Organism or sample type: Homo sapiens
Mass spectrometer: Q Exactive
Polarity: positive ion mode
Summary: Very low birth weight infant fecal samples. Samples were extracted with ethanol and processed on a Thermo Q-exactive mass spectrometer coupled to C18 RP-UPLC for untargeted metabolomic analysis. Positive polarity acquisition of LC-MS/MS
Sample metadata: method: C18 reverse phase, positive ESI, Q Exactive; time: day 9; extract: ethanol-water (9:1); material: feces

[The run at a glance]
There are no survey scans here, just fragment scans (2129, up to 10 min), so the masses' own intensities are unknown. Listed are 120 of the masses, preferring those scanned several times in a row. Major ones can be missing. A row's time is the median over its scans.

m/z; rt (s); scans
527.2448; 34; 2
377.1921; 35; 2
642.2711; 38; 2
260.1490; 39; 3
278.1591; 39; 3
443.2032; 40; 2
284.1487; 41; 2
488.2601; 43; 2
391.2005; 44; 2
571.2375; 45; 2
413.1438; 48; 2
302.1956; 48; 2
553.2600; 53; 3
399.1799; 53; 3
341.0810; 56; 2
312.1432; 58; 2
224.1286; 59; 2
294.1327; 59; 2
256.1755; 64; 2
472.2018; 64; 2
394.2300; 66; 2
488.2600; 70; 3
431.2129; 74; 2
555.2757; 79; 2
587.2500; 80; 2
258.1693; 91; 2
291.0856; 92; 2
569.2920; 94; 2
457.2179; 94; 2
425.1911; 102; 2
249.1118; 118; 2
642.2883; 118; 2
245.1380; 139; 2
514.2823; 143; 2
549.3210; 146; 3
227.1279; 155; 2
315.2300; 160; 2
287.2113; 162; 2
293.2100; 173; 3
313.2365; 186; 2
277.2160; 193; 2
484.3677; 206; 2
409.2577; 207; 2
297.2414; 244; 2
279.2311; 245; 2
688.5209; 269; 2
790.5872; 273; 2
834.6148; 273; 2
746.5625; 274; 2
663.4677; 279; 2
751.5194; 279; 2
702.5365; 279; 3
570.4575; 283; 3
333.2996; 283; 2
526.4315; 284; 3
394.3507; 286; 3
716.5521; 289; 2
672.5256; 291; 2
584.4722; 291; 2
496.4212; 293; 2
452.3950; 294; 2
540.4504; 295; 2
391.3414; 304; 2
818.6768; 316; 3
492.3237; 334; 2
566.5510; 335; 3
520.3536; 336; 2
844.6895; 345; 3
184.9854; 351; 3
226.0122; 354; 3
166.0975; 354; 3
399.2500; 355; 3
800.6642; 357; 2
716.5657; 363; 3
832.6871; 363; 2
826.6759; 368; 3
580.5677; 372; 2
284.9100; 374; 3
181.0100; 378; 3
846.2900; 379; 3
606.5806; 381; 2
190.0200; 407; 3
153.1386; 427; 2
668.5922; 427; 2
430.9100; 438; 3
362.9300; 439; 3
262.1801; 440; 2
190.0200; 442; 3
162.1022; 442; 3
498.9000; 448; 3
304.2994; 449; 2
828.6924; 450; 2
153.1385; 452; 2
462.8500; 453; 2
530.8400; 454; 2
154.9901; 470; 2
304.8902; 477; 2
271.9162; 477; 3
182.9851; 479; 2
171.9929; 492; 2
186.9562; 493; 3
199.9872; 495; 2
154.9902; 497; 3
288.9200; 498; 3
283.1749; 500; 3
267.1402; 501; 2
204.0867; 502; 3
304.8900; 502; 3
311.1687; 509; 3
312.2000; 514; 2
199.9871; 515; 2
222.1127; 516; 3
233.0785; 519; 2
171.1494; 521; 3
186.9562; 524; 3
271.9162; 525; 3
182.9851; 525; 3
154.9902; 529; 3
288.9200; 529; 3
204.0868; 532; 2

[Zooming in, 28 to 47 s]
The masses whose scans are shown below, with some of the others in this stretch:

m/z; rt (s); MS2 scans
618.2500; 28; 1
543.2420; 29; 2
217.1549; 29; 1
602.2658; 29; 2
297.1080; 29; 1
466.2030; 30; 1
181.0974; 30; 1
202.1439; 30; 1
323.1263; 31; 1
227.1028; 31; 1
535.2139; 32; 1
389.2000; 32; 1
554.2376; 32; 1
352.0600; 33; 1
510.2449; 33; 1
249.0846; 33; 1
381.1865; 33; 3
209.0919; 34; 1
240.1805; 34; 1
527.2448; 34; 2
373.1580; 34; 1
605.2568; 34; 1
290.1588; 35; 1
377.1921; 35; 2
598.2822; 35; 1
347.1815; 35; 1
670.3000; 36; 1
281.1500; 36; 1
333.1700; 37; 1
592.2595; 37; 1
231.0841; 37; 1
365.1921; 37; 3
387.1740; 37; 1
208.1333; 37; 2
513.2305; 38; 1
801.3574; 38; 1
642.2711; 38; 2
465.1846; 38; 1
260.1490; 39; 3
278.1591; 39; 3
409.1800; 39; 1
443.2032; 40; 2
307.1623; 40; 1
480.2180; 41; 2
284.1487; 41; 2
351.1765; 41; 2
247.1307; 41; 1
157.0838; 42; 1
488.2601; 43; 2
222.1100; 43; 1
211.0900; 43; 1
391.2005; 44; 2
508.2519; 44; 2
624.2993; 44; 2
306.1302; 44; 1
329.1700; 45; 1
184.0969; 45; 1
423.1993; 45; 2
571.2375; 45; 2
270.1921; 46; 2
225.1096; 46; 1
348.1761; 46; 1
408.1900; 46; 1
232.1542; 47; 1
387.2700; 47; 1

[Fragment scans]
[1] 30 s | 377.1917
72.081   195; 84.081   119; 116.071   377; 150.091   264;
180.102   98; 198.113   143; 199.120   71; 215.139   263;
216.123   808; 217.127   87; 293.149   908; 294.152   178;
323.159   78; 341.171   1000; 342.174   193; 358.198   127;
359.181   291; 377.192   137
Ion C16H29N2O8+, likely [M+H]+ of C16H28N2O8; structure open. Confidence 0.89.
Peak formulas, by exact mass:
72.081: C4H10N+
84.081: C5H10N+
116.071: C5H10NO2+
150.091: C9H12NO+
180.102: C10H14NO2+
198.113: C10H16NO3+
215.139: C10H19N2O3+
216.123: C10H18NO4+
293.149: C15H21N2O4+
323.159: C16H23N2O5+
341.171: C16H25N2O6+
359.181: C16H27N2O7+
377.192: precursor
Candidates for C16H28N2O8 [M+H]+, with the chance of each:
CC(C)C(NCC(=O)C(O)C(O)C(O)CO)C(=O)N1CCCC1C(=O)O (in silico): 0.09
CC(C)C(NCC1(O)OC(CO)C(O)C1O)C(=O)N1CCCC1C(=O)O (in silico): 0.05
other: 0.86

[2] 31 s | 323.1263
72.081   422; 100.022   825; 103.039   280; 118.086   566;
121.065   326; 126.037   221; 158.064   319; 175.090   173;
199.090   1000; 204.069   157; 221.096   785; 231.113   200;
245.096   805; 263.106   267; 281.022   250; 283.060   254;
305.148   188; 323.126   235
Precursor loses C2H4O2 to 263.106. Small ions: 118.086 C5H12NO2+, 103.039 C4H7O3+, 72.081 C4H10N+. Tentative formulas, best first: C12H23N2O6S+ 0.13.

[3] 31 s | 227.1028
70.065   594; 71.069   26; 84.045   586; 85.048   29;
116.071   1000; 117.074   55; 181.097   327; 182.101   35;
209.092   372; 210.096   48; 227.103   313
Neutral formula C10H14N2O4 ([M+H]+); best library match PyroGlu-Pro, SMILES O=C1CCC(C(=O)N2CCCC2C(=O)O)N1. No standard was run, so an isomer is possible.
Peak formulas, by exact mass:
70.065: C4H8N+ pyrrolinium (proline/pyrrolidine immonium)
84.045: C4H6NO+ (piece *C1CCC(=O)N1)
116.071: C5H10NO2+
181.097: C9H13N2O2+
209.092: C10H13N2O3+
227.103: precursor

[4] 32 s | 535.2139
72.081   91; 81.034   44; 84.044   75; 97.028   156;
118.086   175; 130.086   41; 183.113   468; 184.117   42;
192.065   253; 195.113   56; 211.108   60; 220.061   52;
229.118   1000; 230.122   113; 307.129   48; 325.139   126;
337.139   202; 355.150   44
Small ions: 118.086 C5H12NO2+, 84.044 C4H6NO+, 72.081 C4H10N+.

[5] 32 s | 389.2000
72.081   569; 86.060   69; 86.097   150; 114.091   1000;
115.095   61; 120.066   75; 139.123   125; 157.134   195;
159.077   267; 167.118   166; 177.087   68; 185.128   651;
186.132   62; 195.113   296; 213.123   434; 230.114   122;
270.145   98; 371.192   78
Ion C16H29N4O7+, likely [M+H]+ of C16H28N4O7; structure open. Confidence 0.84.
Peak formulas, by exact mass:
72.081: C4H10N+
86.060: C4H8NO+
86.097: C5H12N+
114.091: C6H12NO+
120.066: C4H10NO3+
139.123: C8H15N2+
157.134: C8H17N2O+
159.077: C6H11N2O3+
167.118: C9H15N2O+
177.087: C6H13N2O4+
185.128: C9H17N2O2+
195.113: C10H15N2O2+
213.123: C10H17N2O3+
230.114: C9H16N3O4+
270.145: C12H20N3O4+
371.192: C16H27N4O6+

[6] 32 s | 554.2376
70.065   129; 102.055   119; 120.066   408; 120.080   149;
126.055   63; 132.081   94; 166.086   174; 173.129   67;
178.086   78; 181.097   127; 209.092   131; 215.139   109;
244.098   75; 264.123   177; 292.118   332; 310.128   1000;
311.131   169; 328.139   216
Small ions: 132.081 C9H10N+, 120.080 C8H10N+, 120.066 C4H10NO3+, 102.055 C4H8NO2+, 70.065 C4H8N+.

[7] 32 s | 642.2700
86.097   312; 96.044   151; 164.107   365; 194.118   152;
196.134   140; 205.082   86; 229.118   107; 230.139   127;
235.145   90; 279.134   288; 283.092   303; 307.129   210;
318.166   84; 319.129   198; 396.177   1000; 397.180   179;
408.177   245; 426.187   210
Small ions: 86.097 C5H12N+. Often a marker: 86.097 (leucine or isoleucine immonium); isomers are possible.

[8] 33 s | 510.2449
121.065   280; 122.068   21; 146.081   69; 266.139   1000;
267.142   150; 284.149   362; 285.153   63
Ion formula probably C22H37N3NaO9+. Another ion of the same compound would help confirm this. Confidence 0.62.
Peak formulas, by exact mass:
121.065: C8H9O+
146.081: C6H12NO3+
266.139: C14H20NO4+
284.149: C14H22NO5+

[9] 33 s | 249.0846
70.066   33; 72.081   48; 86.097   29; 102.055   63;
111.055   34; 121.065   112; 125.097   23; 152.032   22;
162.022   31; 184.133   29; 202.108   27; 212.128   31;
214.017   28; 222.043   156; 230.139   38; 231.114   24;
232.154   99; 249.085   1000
Comes out with scan 3, and the two masses fit one molecule, C10H14N2O4, as [M+H]+ there and [M+Na]+ here. The ion is then C10H14N2NaO4+.

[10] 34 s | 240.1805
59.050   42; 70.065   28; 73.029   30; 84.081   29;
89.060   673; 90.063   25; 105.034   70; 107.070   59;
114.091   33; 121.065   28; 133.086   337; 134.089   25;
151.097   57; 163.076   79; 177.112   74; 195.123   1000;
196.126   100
Likely 3,6,9,12-Tetraoxatetradecan-1-ol, CCOCCOCCOCCOCCO (C10H22O5, [M+NH4]+). Confidence 0.72. Likely class: Organooxygen compounds.
Peak formulas, by exact mass:
59.050: C3H7O+
89.060: C4H9O2+
107.070: C4H11O3+ (piece *OCCOCCO)
151.097: C6H15O4+ (piece *OCCOCCOCCO)
177.112: C8H17O4+
195.123: C8H19O5+
Candidates for C10H22O5 [M+NH4]+, with the chance of each:
3,6,9,12-Tetraoxatetradecan-1-ol, CCOCCOCCOCCOCCO: 0.72
other: 0.28

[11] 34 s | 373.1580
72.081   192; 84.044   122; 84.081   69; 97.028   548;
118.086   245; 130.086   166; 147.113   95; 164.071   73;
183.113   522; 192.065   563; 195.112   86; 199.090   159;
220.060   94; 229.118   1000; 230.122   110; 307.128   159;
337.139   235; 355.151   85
Ion C14H26N2NaO8+, likely [M+Na]+ of C14H26N2O8; structure open. Another ion of the same compound would help confirm this. Confidence 0.89.
Peak formulas, by exact mass:
72.081: C4H10N+
84.044: C4H6NO+
84.081: C5H10N+
97.028: C5H5O2+
118.086: C5H12NO2+
130.086: C6H12NO2+
147.113: C6H15N2O2+
164.071: C9H10NO2+
183.113: C9H15N2O2+
192.065: C10H10NO3+
195.112: C10H15N2O2+
220.060: C11H10NO4+
229.118: C10H17N2O4+

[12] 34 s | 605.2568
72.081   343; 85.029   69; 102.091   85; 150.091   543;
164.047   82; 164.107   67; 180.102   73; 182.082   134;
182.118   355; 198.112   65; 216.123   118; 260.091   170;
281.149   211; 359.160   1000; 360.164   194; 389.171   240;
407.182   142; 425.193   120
Precursor loses C6H12O6 to 425.193, C12H20O10 to 281.149. Small ions: 85.029 C4H5O2+, 72.081 C4H10N+.

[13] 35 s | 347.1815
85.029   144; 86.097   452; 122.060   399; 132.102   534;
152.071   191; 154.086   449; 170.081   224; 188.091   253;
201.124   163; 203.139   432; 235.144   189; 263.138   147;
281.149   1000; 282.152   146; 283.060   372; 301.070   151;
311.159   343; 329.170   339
Ion formula probably C15H27N2O7+. This scan alone may not settle the call. Confidence 0.68.
Peak formulas, by exact mass:
85.029: C4H5O2+
86.097: C5H12N+
122.060: C7H8NO+
132.102: C6H14NO2+
152.071: C8H10NO2+
154.086: C8H12NO2+
170.081: C8H12NO3+
188.091: C8H14NO4+
201.124: C9H17N2O3+
203.139: C9H19N2O3+
235.144: C13H19N2O2+
263.138: C14H19N2O3+
281.149: C14H21N2O4+
311.159: C15H23N2O5+
329.170: C15H25N2O6+

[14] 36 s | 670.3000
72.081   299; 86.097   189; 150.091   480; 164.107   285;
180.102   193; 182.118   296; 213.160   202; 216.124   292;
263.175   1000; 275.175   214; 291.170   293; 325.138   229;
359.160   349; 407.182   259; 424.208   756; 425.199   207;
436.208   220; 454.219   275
Small ions: 86.097 C5H12N+, 72.081 C4H10N+. Often a marker: 86.097 (leucine or isoleucine immonium); isomers are possible.

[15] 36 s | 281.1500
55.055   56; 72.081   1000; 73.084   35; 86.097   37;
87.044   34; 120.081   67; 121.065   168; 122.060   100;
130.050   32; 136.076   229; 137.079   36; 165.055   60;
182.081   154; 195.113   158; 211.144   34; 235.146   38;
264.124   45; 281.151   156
Formula C14H20N2O4, ion [M+H]+. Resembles Val-Tyr (c1(O)ccc(CC(NC(=O)C(N)C(C)C)C(=O)O)cc1) but not peak for peak; possibly an isomer.
Peak formulas, by exact mass:
55.055: C4H7+
72.081: C4H10N+
136.076: C8H10NO+
165.055: C9H9O3+
182.081: C9H12NO3+
235.146: C13H19N2O2+
281.151: precursor

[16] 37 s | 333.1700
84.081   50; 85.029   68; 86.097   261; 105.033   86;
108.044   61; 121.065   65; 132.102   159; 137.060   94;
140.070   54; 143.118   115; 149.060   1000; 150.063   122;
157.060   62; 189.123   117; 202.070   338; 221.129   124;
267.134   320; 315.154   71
Small ions: 157.060 C6H9N2O3+, 86.097 C5H12N+, 85.029 C4H5O2+. Often a marker: 86.097 (leucine or isoleucine immonium); isomers are possible.

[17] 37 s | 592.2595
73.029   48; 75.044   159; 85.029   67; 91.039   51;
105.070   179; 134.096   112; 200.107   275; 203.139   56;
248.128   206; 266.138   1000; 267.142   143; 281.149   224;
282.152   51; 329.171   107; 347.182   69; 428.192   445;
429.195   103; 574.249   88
Ion C26H42NO14+, likely [M+H]+ of C26H41NO14; structure open. Confidence 0.96.
Peak formulas, by exact mass:
73.029: C3H5O2+
75.044: C3H7O2+
85.029: C4H5O2+
91.039: C3H7O3+
105.070: C8H9+
134.096: C9H12N+
200.107: C13H14NO+
248.128: C14H18NO3+
266.138: C14H20NO4+
428.192: C20H30NO9+
574.249: C26H40NO13+

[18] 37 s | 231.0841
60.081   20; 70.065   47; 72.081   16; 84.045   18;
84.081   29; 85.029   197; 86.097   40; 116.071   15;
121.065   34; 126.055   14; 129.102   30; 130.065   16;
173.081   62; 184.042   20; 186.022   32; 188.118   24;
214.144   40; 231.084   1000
Small ions: 84.081 C5H10N+, 84.045 C4H6NO+, 72.081 C4H10N+, 70.065 C4H8N+, 60.081 C3H10N+. Often a marker: 70.065 (proline immonium); isomers are possible.

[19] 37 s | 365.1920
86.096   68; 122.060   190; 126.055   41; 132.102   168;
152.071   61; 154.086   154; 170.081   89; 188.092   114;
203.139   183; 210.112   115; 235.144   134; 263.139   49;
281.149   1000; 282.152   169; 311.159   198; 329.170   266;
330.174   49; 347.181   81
Ion C15H29N2O8+, likely [M+H]+ of C15H28N2O8; structure open. Confidence 0.96.
Peak formulas, by exact mass:
86.096: C5H12N+
122.060: C7H8NO+
126.055: C6H8NO2+
132.102: C6H14NO2+
152.071: C8H10NO2+
154.086: C8H12NO2+
170.081: C8H12NO3+
188.092: C8H14NO4+
203.139: C9H19N2O3+
235.144: C13H19N2O2+
263.139: C14H19N2O3+
281.149: C14H21N2O4+
311.159: C15H23N2O5+
329.170: C15H25N2O6+
347.181: C15H27N2O7+

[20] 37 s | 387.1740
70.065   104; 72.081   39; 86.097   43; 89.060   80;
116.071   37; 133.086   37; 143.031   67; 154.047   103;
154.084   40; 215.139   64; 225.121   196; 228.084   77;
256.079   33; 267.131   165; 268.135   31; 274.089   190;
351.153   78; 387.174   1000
Elutes with scan 19, and the two masses fit one molecule, C15H28N2O8, as [M+H]+ there and [M+Na]+ here. That would make the ion C15H28N2NaO8+.
Peak formulas, by exact mass:
70.065: C4H8N+
72.081: C4H10N+
86.097: C5H12N+
89.060: C4H9O2+
116.071: C5H10NO2+
133.086: C6H13O3+
143.031: C4H8NaO4+
154.047: C5H9NNaO3+
154.084: C6H13NNaO2+
225.121: C9H18N2NaO3+
228.084: C8H15NNaO5+
256.079: C9H15NNaO6+
267.131: C11H20N2NaO4+
274.089: C9H17NNaO7+
387.174: precursor

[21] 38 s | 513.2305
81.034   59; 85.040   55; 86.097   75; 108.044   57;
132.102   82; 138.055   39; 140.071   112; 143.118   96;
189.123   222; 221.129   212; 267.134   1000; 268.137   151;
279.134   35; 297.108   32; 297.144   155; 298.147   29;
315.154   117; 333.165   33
Ion C20H37N2O13+, likely [M+H]+ of C20H36N2O13; structure open. Confidence 0.75.
Peak formulas, by exact mass:
81.034: C5H5O+
85.040: C3H5N2O+
86.097: C5H12N+
108.044: C6H6NO+
132.102: C6H14NO2+
140.071: C7H10NO2+
143.118: C7H15N2O+
189.123: C8H17N2O3+
221.129: C12H17N2O2+
267.134: C13H19N2O4+
315.154: C14H23N2O6+

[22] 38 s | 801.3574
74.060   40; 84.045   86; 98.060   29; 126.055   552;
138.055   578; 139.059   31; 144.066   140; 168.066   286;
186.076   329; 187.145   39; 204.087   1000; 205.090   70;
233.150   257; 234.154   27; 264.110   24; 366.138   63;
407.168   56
Composition C32H57N4O19+; not identified further. Confidence 0.95.
Peak formulas, by exact mass:
74.060: C3H8NO+
84.045: C4H6NO+
126.055: C6H8NO2+
138.055: C7H8NO2+
144.066: C6H10NO3+
168.066: C8H10NO3+
186.076: C8H12NO4+
204.087: C8H14NO5+
233.150: C10H21N2O4+
366.138: C14H24NO10+

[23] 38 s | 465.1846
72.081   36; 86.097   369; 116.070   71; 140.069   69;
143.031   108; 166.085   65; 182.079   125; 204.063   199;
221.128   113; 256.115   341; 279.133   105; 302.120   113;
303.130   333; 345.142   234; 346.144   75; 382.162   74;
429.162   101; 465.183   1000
Ion C20H30N2NaO9+, likely [M+Na]+ of C20H30N2O9; structure open. Another ion of the same compound would help confirm this. Confidence 0.70.
Peak formulas, by exact mass:
72.081: C4H10N+
86.097: C5H12N+
116.070: C5H10NO2+
140.069: C5H11NNaO2+
143.031: C4H8NaO4+
166.085: C7H13NNaO2+
182.079: C7H13NNaO3+
204.063: C9H11NNaO3+
221.128: C12H17N2O2+
256.115: C10H19NNaO5+
279.133: C14H19N2O4+
302.120: C11H21NNaO7+
303.130: C14H20N2NaO4+
345.142: C16H22N2NaO5+
465.183: precursor

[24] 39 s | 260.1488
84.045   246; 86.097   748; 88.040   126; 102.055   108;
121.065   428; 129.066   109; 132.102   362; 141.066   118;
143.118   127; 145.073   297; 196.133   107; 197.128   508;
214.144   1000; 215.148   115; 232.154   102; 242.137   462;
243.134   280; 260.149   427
Composition C12H22NO5+; not identified further. Confidence 0.98.
Peak formulas, by exact mass:
84.045: C4H6NO+
86.097: C5H12N+
88.040: C3H6NO2+
102.055: C4H8NO2+
121.065: C8H9O+
132.102: C6H14NO2+
196.133: C11H18NO2+
214.144: C11H20NO3+
232.154: C11H22NO4+
242.137: C12H20NO4+
260.149: precursor

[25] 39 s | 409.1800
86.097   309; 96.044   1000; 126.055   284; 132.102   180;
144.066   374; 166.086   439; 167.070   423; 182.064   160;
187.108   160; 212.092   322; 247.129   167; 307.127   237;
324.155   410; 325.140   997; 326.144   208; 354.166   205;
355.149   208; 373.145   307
Ion formula probably C16H29N2O10+. Confidence 0.52.
Peak formulas, by exact mass:
86.097: C5H12N+
96.044: C5H6NO+
126.055: C6H8NO2+
132.102: C6H14NO2+
144.066: C6H10NO3+
166.086: C9H12NO2+
167.070: C9H11O3+
187.108: C8H15N2O3+
212.092: C10H14NO4+
247.129: C10H19N2O5+
307.127: C15H19N2O5+
325.140: C15H21N2O6+
355.149: C16H23N2O7+
Candidates for C16H28N2O10 [M+H]+, with the chance of each:
CC(C)CC(NC(=O)C(CC(=O)O)NCC(=O)C(O)C(O)C(O)CO)C(=O)O (in silico): 0.06
N-(1-deoxyfructos-1-yl)-isoleucyl-aspartate, CCC(C)C(NCC1(O)OCC(O)C(O)C1O)C(=O)NC(CC(=O)O)C(=O)O: 0.04
other: 0.90

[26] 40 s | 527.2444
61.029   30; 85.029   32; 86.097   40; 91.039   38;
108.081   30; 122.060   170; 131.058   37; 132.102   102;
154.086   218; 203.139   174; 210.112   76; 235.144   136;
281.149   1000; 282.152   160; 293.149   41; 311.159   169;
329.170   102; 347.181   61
Ion C21H39N2O13+, likely [M+H]+ of C21H38N2O13; structure open. Confidence 0.75.
Peak formulas, by exact mass:
86.097: C5H12N+
122.060: C7H8NO+
132.102: C6H14NO2+
154.086: C8H12NO2+
203.139: C9H19N2O3+
210.112: C11H16NO3+
235.144: C13H19N2O2+
281.149: C14H21N2O4+
329.170: C15H25N2O6+
347.181: C15H27N2O7+

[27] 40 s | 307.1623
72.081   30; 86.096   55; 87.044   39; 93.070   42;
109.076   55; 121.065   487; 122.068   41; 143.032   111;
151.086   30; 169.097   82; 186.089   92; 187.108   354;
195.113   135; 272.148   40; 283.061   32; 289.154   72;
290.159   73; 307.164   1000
Small ions: 109.076 C6H9N2+, 93.070 C7H9+, 87.044 C4H7O2+, 86.096 C5H12N+, 72.081 C4H10N+.

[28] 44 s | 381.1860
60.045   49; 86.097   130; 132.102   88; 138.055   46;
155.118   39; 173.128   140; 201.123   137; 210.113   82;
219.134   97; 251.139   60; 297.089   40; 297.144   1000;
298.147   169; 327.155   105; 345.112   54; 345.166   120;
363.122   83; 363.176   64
Ion C15H29N2O9+, likely [M+H]+ of C15H28N2O9; structure open. Confidence 0.90.
Peak formulas, by exact mass:
60.045: C2H6NO+
86.097: C5H12N+
132.102: C6H14NO2+
138.055: C7H8NO2+
173.128: C8H17N2O2+
201.123: C9H17N2O3+
219.134: C9H19N2O4+
251.139: C13H19N2O3+
297.144: C14H21N2O5+
327.155: C15H23N2O6+
345.166: C15H25N2O7+
363.176: C15H27N2O8+

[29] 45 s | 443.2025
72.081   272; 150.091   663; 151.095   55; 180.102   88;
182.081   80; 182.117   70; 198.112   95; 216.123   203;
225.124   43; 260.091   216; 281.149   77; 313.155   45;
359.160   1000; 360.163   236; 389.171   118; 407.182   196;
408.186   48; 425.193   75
Appears at about the same time as scan 23, and the two masses fit one molecule, C20H30N2O9, as [M+Na]+ there and [M+H]+ here. That would make the ion C20H31N2O9+.
Peak formulas, by exact mass:
72.081: C4H10N+
150.091: C9H12NO+
180.102: C10H14NO2+
182.081: C9H12NO3+
182.117: C10H16NO2+
198.112: C10H16NO3+
216.123: C10H18NO4+
225.124: C11H17N2O3+
281.149: C14H21N2O4+
313.155: C18H21N2O3+
359.160: C19H23N2O5+
389.171: C20H25N2O6+
407.182: C20H27N2O7+
425.193: C20H29N2O8+
Candidates for C20H30N2O9 [M+H]+, with the chance of each:
CC(C)C(NCC1(O)OCC(O)C(O)C1O)C(=O)NC(Cc1ccc(O)cc1)C(=O)O: 0.10
CC(C)C(NCC(=O)C(O)C(O)C(O)CO)C(=O)NC(Cc1ccc(O)cc1)C(=O)O (in silico): 0.06
other: 0.84

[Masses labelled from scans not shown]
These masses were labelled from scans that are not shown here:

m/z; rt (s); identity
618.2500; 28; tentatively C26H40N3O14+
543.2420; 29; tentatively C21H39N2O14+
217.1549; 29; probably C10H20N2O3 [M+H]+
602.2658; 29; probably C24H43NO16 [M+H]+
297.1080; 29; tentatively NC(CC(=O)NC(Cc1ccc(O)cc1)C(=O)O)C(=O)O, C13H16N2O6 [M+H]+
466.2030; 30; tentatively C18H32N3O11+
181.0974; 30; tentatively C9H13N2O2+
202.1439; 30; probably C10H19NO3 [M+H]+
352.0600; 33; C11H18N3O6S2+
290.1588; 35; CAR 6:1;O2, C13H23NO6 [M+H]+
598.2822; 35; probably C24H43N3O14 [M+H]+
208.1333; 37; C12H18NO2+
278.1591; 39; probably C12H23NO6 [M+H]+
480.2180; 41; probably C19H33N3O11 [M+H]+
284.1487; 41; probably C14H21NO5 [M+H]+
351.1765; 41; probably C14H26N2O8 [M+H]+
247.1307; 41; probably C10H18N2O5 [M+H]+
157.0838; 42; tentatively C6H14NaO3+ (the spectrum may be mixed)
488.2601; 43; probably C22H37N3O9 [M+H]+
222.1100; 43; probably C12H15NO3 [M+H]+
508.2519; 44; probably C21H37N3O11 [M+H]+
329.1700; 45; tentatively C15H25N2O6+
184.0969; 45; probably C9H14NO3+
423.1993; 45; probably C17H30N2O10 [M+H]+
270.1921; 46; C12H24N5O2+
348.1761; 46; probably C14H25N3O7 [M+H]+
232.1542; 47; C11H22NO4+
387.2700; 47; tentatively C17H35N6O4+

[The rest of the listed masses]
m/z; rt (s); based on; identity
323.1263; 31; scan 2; unlabelled
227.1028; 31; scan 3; putatively PyroGlu-Pro, C10H14N2O4 [M+H]+
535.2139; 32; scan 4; unlabelled
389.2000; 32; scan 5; probably C16H28N4O7 [M+H]+
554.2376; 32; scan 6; unlabelled
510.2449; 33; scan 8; tentatively C22H37N3NaO9+
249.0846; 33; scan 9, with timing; probably [M+Na]+ of the molecule that gives 227.1028 (putatively PyroGlu-Pro)
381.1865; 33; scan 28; probably C15H28N2O9 [M+H]+
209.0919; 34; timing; probably [M+H-H2O]+ of the molecule that gives 227.1028 (putatively PyroGlu-Pro)
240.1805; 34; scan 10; likely 3,6,9,12-Tetraoxatetradecan-1-ol, C10H22O5 [M+NH4]+, usually a lab contaminant
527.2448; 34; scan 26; probably C21H38N2O13 [M+H]+
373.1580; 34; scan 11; probably C14H26N2O8 [M+Na]+
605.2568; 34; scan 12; unlabelled
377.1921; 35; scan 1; probably C16H28N2O8 [M+H]+
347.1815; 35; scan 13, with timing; probably [M+H-H2O]+ of the molecule that gives 365.1921 (C15H28N2O8)
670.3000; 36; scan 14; unlabelled
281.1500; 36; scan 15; tentatively Val-Tyr or an isomer, C14H20N2O4 [M+H]+
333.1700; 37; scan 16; unlabelled
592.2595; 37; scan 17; probably C26H41NO14 [M+H]+
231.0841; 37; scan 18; unlabelled
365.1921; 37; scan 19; probably C15H28N2O8 [M+H]+
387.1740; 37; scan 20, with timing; probably [M+Na]+ of the molecule that gives 365.1921 (C15H28N2O8)
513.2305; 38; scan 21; probably C20H36N2O13 [M+H]+
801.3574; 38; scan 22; C32H57N4O19+
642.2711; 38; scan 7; unlabelled
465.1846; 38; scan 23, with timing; probably [M+Na]+ of the molecule that gives 443.2032 (C20H30N2O9)
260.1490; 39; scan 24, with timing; probably [M+H-H2O]+ of the molecule that gives 278.1591 (C12H23NO6)
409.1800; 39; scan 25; tentatively C16H29N2O10+
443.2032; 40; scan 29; probably C20H30N2O9 [M+H]+
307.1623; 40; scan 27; unlabelled
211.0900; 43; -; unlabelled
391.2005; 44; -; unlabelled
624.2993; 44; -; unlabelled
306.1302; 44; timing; probably [M+Na]+ of the molecule that gives 284.1487 (C14H21NO5)
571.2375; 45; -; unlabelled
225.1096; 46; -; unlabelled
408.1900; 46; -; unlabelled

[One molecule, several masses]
- At 31 s, 3 masses probably come from one molecule, putatively PyroGlu-Pro (C10H14N2O4): 227.1028 [M+H]+, 249.0846 [M+Na]+ and 209.0919 [M+H-H2O]+.
- At 37 s, 3 masses probably come from one molecule, C15H28N2O8: 365.1921 [M+H]+, 387.1740 [M+Na]+ and 347.1815 [M+H-H2O]+.
- At 39 s, 2 masses probably come from one molecule, C12H23NO6: 278.1591 [M+H]+ and 260.1490 [M+H-H2O]+.
- At 40 s, 2 masses probably come from one molecule, C20H30N2O9: 443.2032 [M+H]+ and 465.1846 [M+Na]+.
- At 41 s, 2 masses probably come from one molecule, C14H21NO5: 284.1487 [M+H]+ and 306.1302 [M+Na]+.